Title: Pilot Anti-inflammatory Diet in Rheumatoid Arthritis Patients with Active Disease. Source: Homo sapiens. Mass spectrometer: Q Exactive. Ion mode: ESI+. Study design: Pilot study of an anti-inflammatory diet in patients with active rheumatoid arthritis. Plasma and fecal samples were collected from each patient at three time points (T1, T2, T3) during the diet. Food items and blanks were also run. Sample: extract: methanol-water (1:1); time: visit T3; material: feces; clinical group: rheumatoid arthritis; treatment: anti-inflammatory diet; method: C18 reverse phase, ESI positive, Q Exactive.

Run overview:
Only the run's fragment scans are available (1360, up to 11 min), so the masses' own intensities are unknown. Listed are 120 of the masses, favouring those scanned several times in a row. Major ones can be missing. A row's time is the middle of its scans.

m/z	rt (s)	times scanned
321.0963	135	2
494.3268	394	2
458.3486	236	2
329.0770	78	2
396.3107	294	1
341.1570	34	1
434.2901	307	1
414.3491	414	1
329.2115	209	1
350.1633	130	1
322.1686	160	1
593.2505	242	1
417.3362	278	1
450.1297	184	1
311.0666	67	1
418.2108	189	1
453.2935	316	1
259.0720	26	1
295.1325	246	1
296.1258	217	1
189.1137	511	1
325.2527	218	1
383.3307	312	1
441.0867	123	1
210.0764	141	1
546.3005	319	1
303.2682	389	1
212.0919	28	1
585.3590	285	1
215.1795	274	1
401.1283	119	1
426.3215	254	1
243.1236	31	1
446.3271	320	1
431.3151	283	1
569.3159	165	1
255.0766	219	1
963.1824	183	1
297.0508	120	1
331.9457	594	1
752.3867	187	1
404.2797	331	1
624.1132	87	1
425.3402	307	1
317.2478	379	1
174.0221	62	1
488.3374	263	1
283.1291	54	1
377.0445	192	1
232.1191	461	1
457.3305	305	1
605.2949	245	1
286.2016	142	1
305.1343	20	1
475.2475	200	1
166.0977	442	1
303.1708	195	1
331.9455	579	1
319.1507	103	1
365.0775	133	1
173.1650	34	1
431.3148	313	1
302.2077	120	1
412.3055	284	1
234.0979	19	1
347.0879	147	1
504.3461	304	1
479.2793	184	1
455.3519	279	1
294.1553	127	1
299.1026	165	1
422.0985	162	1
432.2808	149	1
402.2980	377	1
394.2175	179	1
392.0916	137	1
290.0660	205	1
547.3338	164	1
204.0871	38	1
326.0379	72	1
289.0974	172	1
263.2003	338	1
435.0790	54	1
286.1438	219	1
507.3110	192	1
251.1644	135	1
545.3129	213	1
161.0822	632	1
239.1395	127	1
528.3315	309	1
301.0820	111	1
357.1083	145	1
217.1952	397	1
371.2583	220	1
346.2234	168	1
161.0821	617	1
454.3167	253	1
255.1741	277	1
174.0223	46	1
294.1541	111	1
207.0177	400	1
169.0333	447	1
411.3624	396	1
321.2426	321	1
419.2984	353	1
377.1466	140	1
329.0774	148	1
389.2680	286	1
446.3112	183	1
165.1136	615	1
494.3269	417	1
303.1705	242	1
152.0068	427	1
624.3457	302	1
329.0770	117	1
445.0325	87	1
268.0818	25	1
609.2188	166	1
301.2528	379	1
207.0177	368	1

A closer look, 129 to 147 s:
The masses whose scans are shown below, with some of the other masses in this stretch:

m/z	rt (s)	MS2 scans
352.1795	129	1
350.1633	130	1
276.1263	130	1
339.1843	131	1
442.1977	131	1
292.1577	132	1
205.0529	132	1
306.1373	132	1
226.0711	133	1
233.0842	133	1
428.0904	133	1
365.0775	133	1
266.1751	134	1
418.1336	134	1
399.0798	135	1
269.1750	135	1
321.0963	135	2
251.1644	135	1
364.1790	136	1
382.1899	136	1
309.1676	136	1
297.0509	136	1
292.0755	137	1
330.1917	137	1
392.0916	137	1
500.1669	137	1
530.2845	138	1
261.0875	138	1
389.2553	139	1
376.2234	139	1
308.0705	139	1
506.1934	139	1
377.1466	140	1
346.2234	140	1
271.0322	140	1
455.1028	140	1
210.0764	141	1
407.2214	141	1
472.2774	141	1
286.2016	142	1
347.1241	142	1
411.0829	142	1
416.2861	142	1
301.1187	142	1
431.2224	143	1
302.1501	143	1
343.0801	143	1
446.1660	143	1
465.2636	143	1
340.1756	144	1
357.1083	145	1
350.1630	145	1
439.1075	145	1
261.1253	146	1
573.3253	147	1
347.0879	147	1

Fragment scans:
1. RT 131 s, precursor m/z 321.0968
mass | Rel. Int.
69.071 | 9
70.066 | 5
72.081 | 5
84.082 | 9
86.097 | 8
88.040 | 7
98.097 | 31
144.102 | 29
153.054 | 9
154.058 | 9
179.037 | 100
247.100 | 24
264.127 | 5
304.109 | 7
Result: Tentative composition C16H17O7+. This spectrum alone may not be enough to confirm it. Some main peaks are unassigned, so the spectrum may be mixed.

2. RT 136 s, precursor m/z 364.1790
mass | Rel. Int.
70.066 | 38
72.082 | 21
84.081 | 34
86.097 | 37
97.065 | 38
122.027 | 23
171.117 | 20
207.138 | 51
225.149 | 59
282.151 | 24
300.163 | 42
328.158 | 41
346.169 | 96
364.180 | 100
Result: Tentative composition C16H30NO6S+.
Assigned peaks:
- m/z 364.180 C16H30NO6S+ (precursor)
- m/z 346.169 C16H28NO5S+ (loss of H2O)
- m/z 328.158 C16H26NO4S+ (loss of 2 H2O)
- m/z 300.163 C15H26NO3S+ (loss of CH2O2 + H2O)
- m/z 225.149 C13H21O3+
- m/z 207.138 C13H19O2+
- m/z 171.117 C13H15+
- m/z 122.027 C3H8NO2S+
- m/z 97.065 C6H9O+
- m/z 86.097 C5H12N+
- m/z 84.081 C5H10N+
- m/z 72.082 C4H10N+
- m/z 70.066 C4H8N+

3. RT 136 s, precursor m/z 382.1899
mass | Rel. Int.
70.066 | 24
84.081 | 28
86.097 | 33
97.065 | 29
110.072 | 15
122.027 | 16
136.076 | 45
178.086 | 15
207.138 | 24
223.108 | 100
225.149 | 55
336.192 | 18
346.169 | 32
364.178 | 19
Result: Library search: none. Formula: undetermined. Precursor loses 2 H2O to 346.169. Fragments with one fitting formula: 110.072 C5H8N3+, 97.065 C6H9O+, 86.097 C5H12N+, 84.081 C5H10N+, 70.066 C4H8N+.

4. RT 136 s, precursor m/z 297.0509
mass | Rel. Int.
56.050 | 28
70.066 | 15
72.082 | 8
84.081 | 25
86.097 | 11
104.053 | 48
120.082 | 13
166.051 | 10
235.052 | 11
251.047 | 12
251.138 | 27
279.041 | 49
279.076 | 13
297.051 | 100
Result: Tentative composition C15H9N2O5+. Another ion of the same compound would help confirm this.

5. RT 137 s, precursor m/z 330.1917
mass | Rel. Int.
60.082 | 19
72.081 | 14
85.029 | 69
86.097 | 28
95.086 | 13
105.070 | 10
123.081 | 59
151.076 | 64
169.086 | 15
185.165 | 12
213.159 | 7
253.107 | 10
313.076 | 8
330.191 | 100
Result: Level 3: CAR 9:2;O2 | C16H27NO6 | [M+H]+.
Assigned peaks:
- m/z 330.191 C16H28NO6+ (precursor)
- m/z 253.107 C13H17O5+
- m/z 169.086 C9H13O3+
- m/z 151.076 C9H11O2+
- m/z 123.081 C8H11O+
- m/z 105.070 C8H9+
- m/z 95.086 C7H11+
- m/z 86.097 C5H12N+
- m/z 85.029 C4H5O2+
- m/z 72.081 C4H10N+
- m/z 60.082 C3H10N+

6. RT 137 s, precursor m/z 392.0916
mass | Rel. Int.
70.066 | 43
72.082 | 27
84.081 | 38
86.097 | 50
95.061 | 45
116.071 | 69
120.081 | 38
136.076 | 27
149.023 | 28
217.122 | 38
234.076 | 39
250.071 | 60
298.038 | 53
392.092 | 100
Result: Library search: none. Formula candidates: C17H18N3O6S+ 0.80. Top candidate: [M+H]+ of C17H17N3O6S. Under C17H18N3O6S+: assigned ions: 298.038 C12H12NO6S+, 250.071 C12H12NO5+, 234.076 C12H12NO4+, 217.122 C14H17O2+, 149.023 C8H5O3+, 136.076 C8H10NO+, 120.081 C8H10N+, 116.071 C5H10NO2+, 95.061 C5H7N2+, 86.097 C5H12N+, 84.081 C5H10N+, 72.082 C4H10N+, 70.066 C4H8N+.

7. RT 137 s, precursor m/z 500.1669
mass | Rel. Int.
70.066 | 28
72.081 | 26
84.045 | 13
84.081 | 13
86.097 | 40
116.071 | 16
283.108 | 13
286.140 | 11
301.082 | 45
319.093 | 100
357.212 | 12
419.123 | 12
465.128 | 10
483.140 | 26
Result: The ion is best explained as C24H26N3O9+.
Assigned peaks:
- m/z 483.140 C24H23N2O9+ (loss of NH3)
- m/z 419.123 C20H21NO9+•
- m/z 319.093 C15H15N2O6+
- m/z 301.082 C15H13N2O5+
- m/z 286.140 C12H20N3O5+
- m/z 283.108 C16H15N2O3+
- m/z 116.071 C5H10NO2+
- m/z 86.097 C5H12N+
- m/z 84.081 C5H10N+
- m/z 84.045 C4H6NO+
- m/z 72.081 C4H10N+
- m/z 70.066 C4H8N+

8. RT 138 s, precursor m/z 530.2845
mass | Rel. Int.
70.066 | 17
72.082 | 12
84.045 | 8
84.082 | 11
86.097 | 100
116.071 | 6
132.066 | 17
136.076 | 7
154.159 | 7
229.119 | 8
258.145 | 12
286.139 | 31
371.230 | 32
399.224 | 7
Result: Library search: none. Formula: undetermined. Fragments with one fitting formula: 154.159 C10H20N+, 136.076 C8H10NO+, 132.066 C5H10NO3+, 116.071 C5H10NO2+, 86.097 C5H12N+, 84.082 C5H10N+, 84.045 C4H6NO+, 72.082 C4H10N+, 70.066 C4H8N+.

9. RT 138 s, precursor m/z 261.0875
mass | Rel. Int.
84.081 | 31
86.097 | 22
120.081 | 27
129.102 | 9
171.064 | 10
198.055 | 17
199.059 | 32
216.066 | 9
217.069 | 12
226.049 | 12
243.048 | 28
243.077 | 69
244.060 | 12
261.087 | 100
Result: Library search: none. Formula: undetermined. Precursor loses H2O to 243.077, CH3NO to 216.066. Fragments with one fitting formula: 120.081 C8H10N+.

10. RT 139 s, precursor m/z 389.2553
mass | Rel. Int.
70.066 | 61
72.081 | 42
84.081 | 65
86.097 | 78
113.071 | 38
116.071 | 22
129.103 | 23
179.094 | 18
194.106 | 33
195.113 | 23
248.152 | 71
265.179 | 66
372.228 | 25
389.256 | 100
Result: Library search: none. Formula candidates: C21H33N4O3+ 0.87. Top candidate: [M+H]+ of C21H32N4O3. Under C21H33N4O3+: assigned product ions: 372.228 C21H30N3O3+, 195.113 C10H15N2O2+, 129.103 C6H13N2O+, 116.071 C5H10NO2+, 113.071 C5H9N2O+, 86.097 C5H12N+, 84.081 C5H10N+, 72.081 C4H10N+, 70.066 C4H8N+.

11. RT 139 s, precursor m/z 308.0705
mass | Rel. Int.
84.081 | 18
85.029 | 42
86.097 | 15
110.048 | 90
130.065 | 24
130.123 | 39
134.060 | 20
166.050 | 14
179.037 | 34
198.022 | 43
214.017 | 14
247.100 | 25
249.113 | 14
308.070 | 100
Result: Tentative composition C13H14N3O4S+.
Assigned peaks:
- m/z 308.070 C13H14N3O4S+ (precursor)
- m/z 214.017 C8H8NO4S+ (loss of C5H6N2)
- m/z 198.022 C8H8NO3S+
- m/z 166.050 C8H8NO3+
- m/z 134.060 C8H8NO+
- m/z 130.065 C9H8N+
- m/z 110.048 C5H6N2O+•
- m/z 85.029 C4H5O2+
- m/z 84.081 C5H10N+
Candidates for C13H13N3O4S [M+H]+, with the chance of each:
- CC(=O)Nc1ccc(S(=O)(=O)NN=Cc2ccco2)cc1 0.21
- N-[4-[(3-hydroxy-2-pyridinyl)sulfamoyl]phenyl]acetamide, CC(=O)Nc1ccc(S(=O)(=O)Nc2ncccc2O)cc1 0.04
- other 0.75

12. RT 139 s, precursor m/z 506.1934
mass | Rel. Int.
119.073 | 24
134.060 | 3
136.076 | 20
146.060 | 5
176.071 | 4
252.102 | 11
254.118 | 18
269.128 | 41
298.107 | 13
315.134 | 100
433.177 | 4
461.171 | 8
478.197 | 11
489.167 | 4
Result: Ion C27H28N3O7+, likely [M+H]+ of C27H27N3O7; structure open.
Assigned peaks:
- m/z 489.167 C27H25N2O7+ (loss of NH3)
- m/z 478.197 C26H28N3O6+ (loss of CO)
- m/z 461.171 C26H25N2O6+ (loss of CH3NO)
- m/z 315.134 C17H19N2O4+
- m/z 298.107 C17H16NO4+
- m/z 269.128 C16H17N2O2+
- m/z 254.118 C16H16NO2+
- m/z 252.102 C16H14NO2+
- m/z 146.060 C9H8NO+
- m/z 136.076 C8H10NO+
- m/z 119.073 C8H9N+•
Candidates for C27H27N3O7 [M+H]+, with the chance of each:
- NC1Cc2ccc(O)c(c2)Oc2ccc(cc2)CC(C(=O)O)NC(=O)C(Cc2ccc(O)cc2)NC1=O (in silico) 0.14
- NC1Cc2ccc(cc2)Oc2cc(ccc2O)CC(C(=O)O)N=C(O)C(Cc2ccc(O)cc2)N=C1O (in silico) 0.03
- other 0.83

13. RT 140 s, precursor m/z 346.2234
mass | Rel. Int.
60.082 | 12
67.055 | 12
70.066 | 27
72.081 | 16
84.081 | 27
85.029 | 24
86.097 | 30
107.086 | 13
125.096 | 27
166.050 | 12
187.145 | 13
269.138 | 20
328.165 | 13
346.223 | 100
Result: Tentative composition C17H32NO6+. This spectrum alone may not be enough to confirm it.
Assigned peaks:
- m/z 346.223 C17H32NO6+ (precursor)
- m/z 166.050 C8H8NO3+
- m/z 125.096 C8H13O+
- m/z 107.086 C8H11+
- m/z 86.097 C5H12N+
- m/z 85.029 C4H5O2+
- m/z 84.081 C5H10N+
- m/z 72.081 C4H10N+
- m/z 70.066 C4H8N+
- m/z 67.055 C5H7+
- m/z 60.082 C3H10N+

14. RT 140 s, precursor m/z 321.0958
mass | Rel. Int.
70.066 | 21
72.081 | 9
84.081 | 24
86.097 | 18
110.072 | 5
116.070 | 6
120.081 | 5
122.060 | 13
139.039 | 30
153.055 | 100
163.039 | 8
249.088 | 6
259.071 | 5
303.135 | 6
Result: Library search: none. Formula: undetermined. Fragments with one fitting formula: 153.055 C8H9O3+, 139.039 C7H7O3+, 122.060 C7H8NO+, 120.081 C8H10N+, 116.070 C5H10NO2+, 110.072 C5H8N3+, 86.097 C5H12N+, 84.081 C5H10N+, 72.081 C4H10N+, 70.066 C4H8N+.

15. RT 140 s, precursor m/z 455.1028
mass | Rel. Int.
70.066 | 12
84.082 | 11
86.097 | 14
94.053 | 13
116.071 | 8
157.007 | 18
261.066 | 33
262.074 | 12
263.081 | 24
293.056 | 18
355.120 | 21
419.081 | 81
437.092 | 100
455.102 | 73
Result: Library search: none. Formula candidates: C21H19N4O6S+ 0.11. Precursor loses H2O to 437.092. Fragments with one fitting formula: 116.071 C5H10NO2+, 86.097 C5H12N+, 84.082 C5H10N+, 70.066 C4H8N+.

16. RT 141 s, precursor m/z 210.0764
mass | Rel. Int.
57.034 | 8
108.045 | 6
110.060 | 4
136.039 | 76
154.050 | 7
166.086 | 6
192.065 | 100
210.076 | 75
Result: Likely 2-hydroxy-5-(propanoylamino)benzoic acid, CCC(=O)Nc1ccc(O)c(C(=O)O)c1 (C10H11NO4, [M+H]+). Class: Benzene and substituted derivatives.
Assigned peaks:
- m/z 210.076 C10H12NO4+ (precursor)
- m/z 192.065 C10H10NO3+ (loss of H2O)
- m/z 166.086 C9H12NO2+ (loss of CO2)
- m/z 154.050 C7H8NO3+ from *Nc1ccc(O)c(C(=O)O)c1
- m/z 136.039 C7H6NO2+ (loss of C3H6O2)
- m/z 108.045 C6H6NO+
- m/z 57.034 C3H5O+
Candidates for C10H11NO4 [M+H]+, with the chance of each:
- 2-hydroxy-5-(propanoylamino)benzoic acid, CCC(=O)Nc1ccc(O)c(C(=O)O)c1 0.75
- 5-amino-2-hydroxy-3-propanoylbenzoic acid, CCC(=O)c1cc(N)cc(C(=O)O)c1O 0.05
- other 0.20

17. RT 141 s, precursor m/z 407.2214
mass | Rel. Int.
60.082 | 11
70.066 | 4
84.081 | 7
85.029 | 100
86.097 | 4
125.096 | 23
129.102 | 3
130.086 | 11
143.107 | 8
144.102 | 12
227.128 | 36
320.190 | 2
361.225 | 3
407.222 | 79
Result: Ion C18H35N2O6S+, likely [M+H]+ of C18H34N2O6S; structure open.
Assigned peaks:
- m/z 407.222 C18H35N2O6S+ (precursor)
- m/z 227.128 C12H19O4+
- m/z 144.102 C7H14NO2+
- m/z 143.107 C8H15O2+
- m/z 130.086 C6H12NO2+
- m/z 125.096 C8H13O+
- m/z 85.029 C4H5O2+
- m/z 84.081 C5H10N+
- m/z 60.082 C3H10N+
Candidates for C18H34N2O6S [M+H]+, with the chance of each:
- CCCCCC(CC(=O)OC(CC(=O)[O-])C[N+](C)(C)C)SCC(N)C(=O)O (in silico) 0.19
- other 0.81

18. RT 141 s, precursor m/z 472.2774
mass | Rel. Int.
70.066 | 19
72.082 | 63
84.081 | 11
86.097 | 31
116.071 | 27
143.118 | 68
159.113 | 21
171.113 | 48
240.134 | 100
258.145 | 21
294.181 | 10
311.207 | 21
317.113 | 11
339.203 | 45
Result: Ion C21H38N5O7+, likely [M+H]+ of C21H37N5O7; structure open.
Assigned peaks:
- m/z 339.203 C16H27N4O4+
- m/z 311.207 C14H31O7+
- m/z 294.181 C15H24N3O3+
- m/z 258.145 C11H20N3O4+
- m/z 240.134 C11H18N3O3+
- m/z 171.113 C8H15N2O2+
- m/z 159.113 C7H15N2O2+
- m/z 143.118 C7H15N2O+
- m/z 116.071 C5H10NO2+
- m/z 86.097 C5H12N+
- m/z 84.081 C5H10N+
- m/z 72.082 C4H10N+
- m/z 70.066 C4H8N+

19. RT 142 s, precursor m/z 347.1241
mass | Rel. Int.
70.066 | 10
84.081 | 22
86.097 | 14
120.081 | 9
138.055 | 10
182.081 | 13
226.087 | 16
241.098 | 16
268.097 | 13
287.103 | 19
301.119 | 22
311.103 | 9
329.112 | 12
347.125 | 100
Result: Tentative composition C17H19N2O6+.
Assigned peaks:
- m/z 347.125 C17H19N2O6+ (precursor)
- m/z 311.103 C17H15N2O4+ (loss of 2 H2O)
- m/z 301.119 C16H17N2O4+ (loss of CH2O2)
- m/z 287.103 C15H15N2O4+ (loss of C2H4O2)
- m/z 268.097 C16H14NO3+ (loss of CH5NO3)
- m/z 241.098 C14H13N2O2+
- m/z 226.087 C14H12NO2+
- m/z 182.081 C9H12NO3+
- m/z 138.055 C7H8NO2+
- m/z 120.081 C8H10N+
- m/z 86.097 C5H12N+
- m/z 84.081 C5H10N+
- m/z 70.066 C4H8N+

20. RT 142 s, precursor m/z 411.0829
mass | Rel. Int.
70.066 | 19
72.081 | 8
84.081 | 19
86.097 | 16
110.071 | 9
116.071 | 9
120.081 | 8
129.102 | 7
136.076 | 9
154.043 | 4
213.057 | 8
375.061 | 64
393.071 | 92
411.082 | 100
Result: The ion is best explained as C14H16FN8O2S2+.
Assigned peaks:
- m/z 411.082 C14H16FN8O2S2+ (precursor)
- m/z 393.071 C14H14FN8OS2+ (loss of H2O)
- m/z 375.061 C14H12FN8S2+ (loss of 2 H2O)
- m/z 154.043 C6H8N3S+
- m/z 136.076 C8H10NO+
- m/z 129.102 C6H13N2O+
- m/z 120.081 C8H10N+
- m/z 116.071 C5H10NO2+
- m/z 110.071 C5H8N3+
- m/z 86.097 C5H12N+
- m/z 84.081 C5H10N+
- m/z 72.081 C4H10N+
- m/z 70.066 C4H8N+

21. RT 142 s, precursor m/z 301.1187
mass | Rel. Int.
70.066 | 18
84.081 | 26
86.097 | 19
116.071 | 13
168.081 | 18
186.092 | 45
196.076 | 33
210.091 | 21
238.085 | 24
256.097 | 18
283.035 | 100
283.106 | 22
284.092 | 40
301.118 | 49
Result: Tentative composition C16H17N2O4+.
Assigned peaks:
- m/z 301.118 C16H17N2O4+ (precursor)
- m/z 284.092 C16H14NO4+ (loss of NH3)
- m/z 256.097 C15H14NO3+ (loss of CH3NO)
- m/z 210.091 C14H12NO+ (loss of C2H5NO3)
- m/z 196.076 C13H10NO+
- m/z 186.092 C12H12NO+
- m/z 168.081 C12H10N+
- m/z 116.071 C5H10NO2+
- m/z 84.081 C5H10N+
- m/z 70.066 C4H8N+

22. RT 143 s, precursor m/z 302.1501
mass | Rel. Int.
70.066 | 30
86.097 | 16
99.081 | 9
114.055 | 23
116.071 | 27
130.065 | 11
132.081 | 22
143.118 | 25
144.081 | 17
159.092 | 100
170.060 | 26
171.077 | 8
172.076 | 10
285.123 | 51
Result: [M+H]+ of C16H19N3O3: trp-pro, NC(Cc1c[nH]c2ccccc12)C(=O)N1CCCC1C(=O)O, or an isomer much like it. Class: Carboxylic acids and derivatives.
Assigned peaks:
- m/z 285.123 C16H17N2O3+ (loss of NH3)
- m/z 172.076 C11H10NO+
- m/z 171.077 C7H11N2O3+
- m/z 170.060 C11H8NO+
- m/z 159.092 C10H11N2+
- m/z 144.081 C10H10N+
- m/z 143.118 C7H15N2O+
- m/z 132.081 C9H10N+
- m/z 130.065 C9H8N+
- m/z 116.071 C5H10NO2+
- m/z 114.055 C5H8NO2+
- m/z 99.081 C6H11O+
- m/z 86.097 C5H12N+
- m/z 70.066 C4H8N+

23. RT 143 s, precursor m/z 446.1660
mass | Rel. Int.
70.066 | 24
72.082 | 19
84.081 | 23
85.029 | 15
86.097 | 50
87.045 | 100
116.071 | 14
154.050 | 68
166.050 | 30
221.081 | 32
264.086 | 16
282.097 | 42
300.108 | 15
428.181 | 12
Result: The ion is C19H28NO11+.
Assigned peaks:
- m/z 300.108 C13H18NO7+
- m/z 282.097 C13H16NO6+
- m/z 221.081 C12H13O4+
- m/z 166.050 C8H8NO3+
- m/z 154.050 C7H8NO3+
- m/z 116.071 C5H10NO2+
- m/z 87.045 C4H7O2+
- m/z 86.097 C5H12N+
- m/z 85.029 C4H5O2+
- m/z 84.081 C5H10N+
- m/z 72.082 C4H10N+
- m/z 70.066 C4H8N+

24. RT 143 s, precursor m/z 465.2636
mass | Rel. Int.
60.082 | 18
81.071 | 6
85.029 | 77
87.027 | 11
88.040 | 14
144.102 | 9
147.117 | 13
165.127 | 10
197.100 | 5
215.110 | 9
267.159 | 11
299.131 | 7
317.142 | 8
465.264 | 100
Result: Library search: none. Formula: undetermined. Fragments with one fitting formula: 165.127 C11H17O+, 147.117 C11H15+, 144.102 C7H14NO2+, 88.040 C3H6NO2+, 85.029 C4H5O2+, 81.071 C6H9+.

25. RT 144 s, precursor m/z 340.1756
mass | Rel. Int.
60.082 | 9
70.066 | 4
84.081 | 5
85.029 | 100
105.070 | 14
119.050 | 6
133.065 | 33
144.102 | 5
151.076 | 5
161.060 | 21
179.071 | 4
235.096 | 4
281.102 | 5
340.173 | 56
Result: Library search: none. Formula candidates: C17H26NO6+ 0.80. Under C17H26NO6+: fragment formulas: 281.102 C14H17O6+, 179.071 C10H11O3+, 161.060 C10H9O2+, 151.076 C9H11O2+, 133.065 C9H9O+, 119.050 C8H7O+, 105.070 C8H9+, 85.029 C4H5O2+.

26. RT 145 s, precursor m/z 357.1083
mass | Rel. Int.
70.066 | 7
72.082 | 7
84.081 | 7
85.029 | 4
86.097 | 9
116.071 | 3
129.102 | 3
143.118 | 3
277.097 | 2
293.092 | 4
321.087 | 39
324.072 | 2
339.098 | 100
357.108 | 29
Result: Ion C18H17N2O6+, likely [M+H]+ of C18H16N2O6; structure open.
Assigned peaks:
- m/z 357.108 C18H17N2O6+ (precursor)
- m/z 339.098 C18H15N2O5+ (loss of H2O)
- m/z 321.087 C18H13N2O4+ (loss of 2 H2O)
- m/z 293.092 C17H13N2O3+ (loss of CH2O2 + H2O)
- m/z 84.081 C5H10N+
- m/z 72.082 C4H10N+
- m/z 70.066 C4H8N+

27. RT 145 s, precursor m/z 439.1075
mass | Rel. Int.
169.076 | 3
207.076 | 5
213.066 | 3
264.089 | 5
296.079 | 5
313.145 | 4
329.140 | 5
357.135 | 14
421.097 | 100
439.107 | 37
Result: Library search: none. Formula candidates: C21H19N4O5S+ 0.36. Precursor loses H2O to 421.097.

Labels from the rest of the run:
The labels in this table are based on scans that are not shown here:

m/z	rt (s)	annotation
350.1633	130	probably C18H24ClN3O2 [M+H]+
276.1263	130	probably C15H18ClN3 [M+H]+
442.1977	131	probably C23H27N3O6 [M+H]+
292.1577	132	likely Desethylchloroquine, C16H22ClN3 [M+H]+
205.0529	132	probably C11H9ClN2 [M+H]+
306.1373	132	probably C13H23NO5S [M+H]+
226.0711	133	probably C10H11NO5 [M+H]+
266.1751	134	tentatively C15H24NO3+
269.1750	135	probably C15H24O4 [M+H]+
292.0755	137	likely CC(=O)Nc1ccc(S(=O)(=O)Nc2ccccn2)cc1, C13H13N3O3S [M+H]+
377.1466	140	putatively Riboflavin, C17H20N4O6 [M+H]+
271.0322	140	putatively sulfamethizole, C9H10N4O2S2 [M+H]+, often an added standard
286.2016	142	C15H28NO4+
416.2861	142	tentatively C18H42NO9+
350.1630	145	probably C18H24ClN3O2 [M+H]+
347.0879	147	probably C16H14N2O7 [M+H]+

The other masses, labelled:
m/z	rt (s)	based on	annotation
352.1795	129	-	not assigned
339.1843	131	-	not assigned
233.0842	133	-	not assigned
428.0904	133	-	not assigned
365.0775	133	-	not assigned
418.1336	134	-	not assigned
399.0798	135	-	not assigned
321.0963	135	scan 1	tentatively C16H17O7+ (the spectrum may be mixed)
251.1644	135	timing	probably [M+H-H2O]+ of the molecule that gives 269.1750 (C15H24O4)
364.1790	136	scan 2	tentatively C16H30NO6S+
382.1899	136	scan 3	not assigned
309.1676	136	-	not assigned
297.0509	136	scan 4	tentatively C15H9N2O5+
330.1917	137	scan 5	CAR 9:2;O2, C16H27NO6 [M+H]+
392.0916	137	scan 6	not assigned
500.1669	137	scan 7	C24H26N3O9+
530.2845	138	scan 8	not assigned
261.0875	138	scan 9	not assigned
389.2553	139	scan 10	not assigned
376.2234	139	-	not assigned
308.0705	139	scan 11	tentatively C13H14N3O4S+
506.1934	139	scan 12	probably C27H27N3O7 [M+H]+
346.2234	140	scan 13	tentatively C17H32NO6+
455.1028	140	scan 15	not assigned
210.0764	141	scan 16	likely 2-hydroxy-5-(propanoylamino)benzoic acid, C10H11NO4 [M+H]+
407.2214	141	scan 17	probably C18H34N2O6S [M+H]+
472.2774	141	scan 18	probably C21H37N5O7 [M+H]+
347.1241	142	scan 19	tentatively C17H19N2O6+
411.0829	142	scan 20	C14H16FN8O2S2+
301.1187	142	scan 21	tentatively C16H17N2O4+
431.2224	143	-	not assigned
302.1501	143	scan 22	trp-pro or an isomer, C16H19N3O3 [M+H]+
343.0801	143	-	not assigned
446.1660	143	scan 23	C19H28NO11+
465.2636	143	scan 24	not assigned
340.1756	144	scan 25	not assigned
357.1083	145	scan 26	probably C18H16N2O6 [M+H]+
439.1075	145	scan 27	not assigned
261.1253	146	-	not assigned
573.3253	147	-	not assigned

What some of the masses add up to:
- At 135 s, 2 masses probably come from one molecule, C15H24O4: 269.1750 [M+H]+ and 251.1644 [M+H-H2O]+.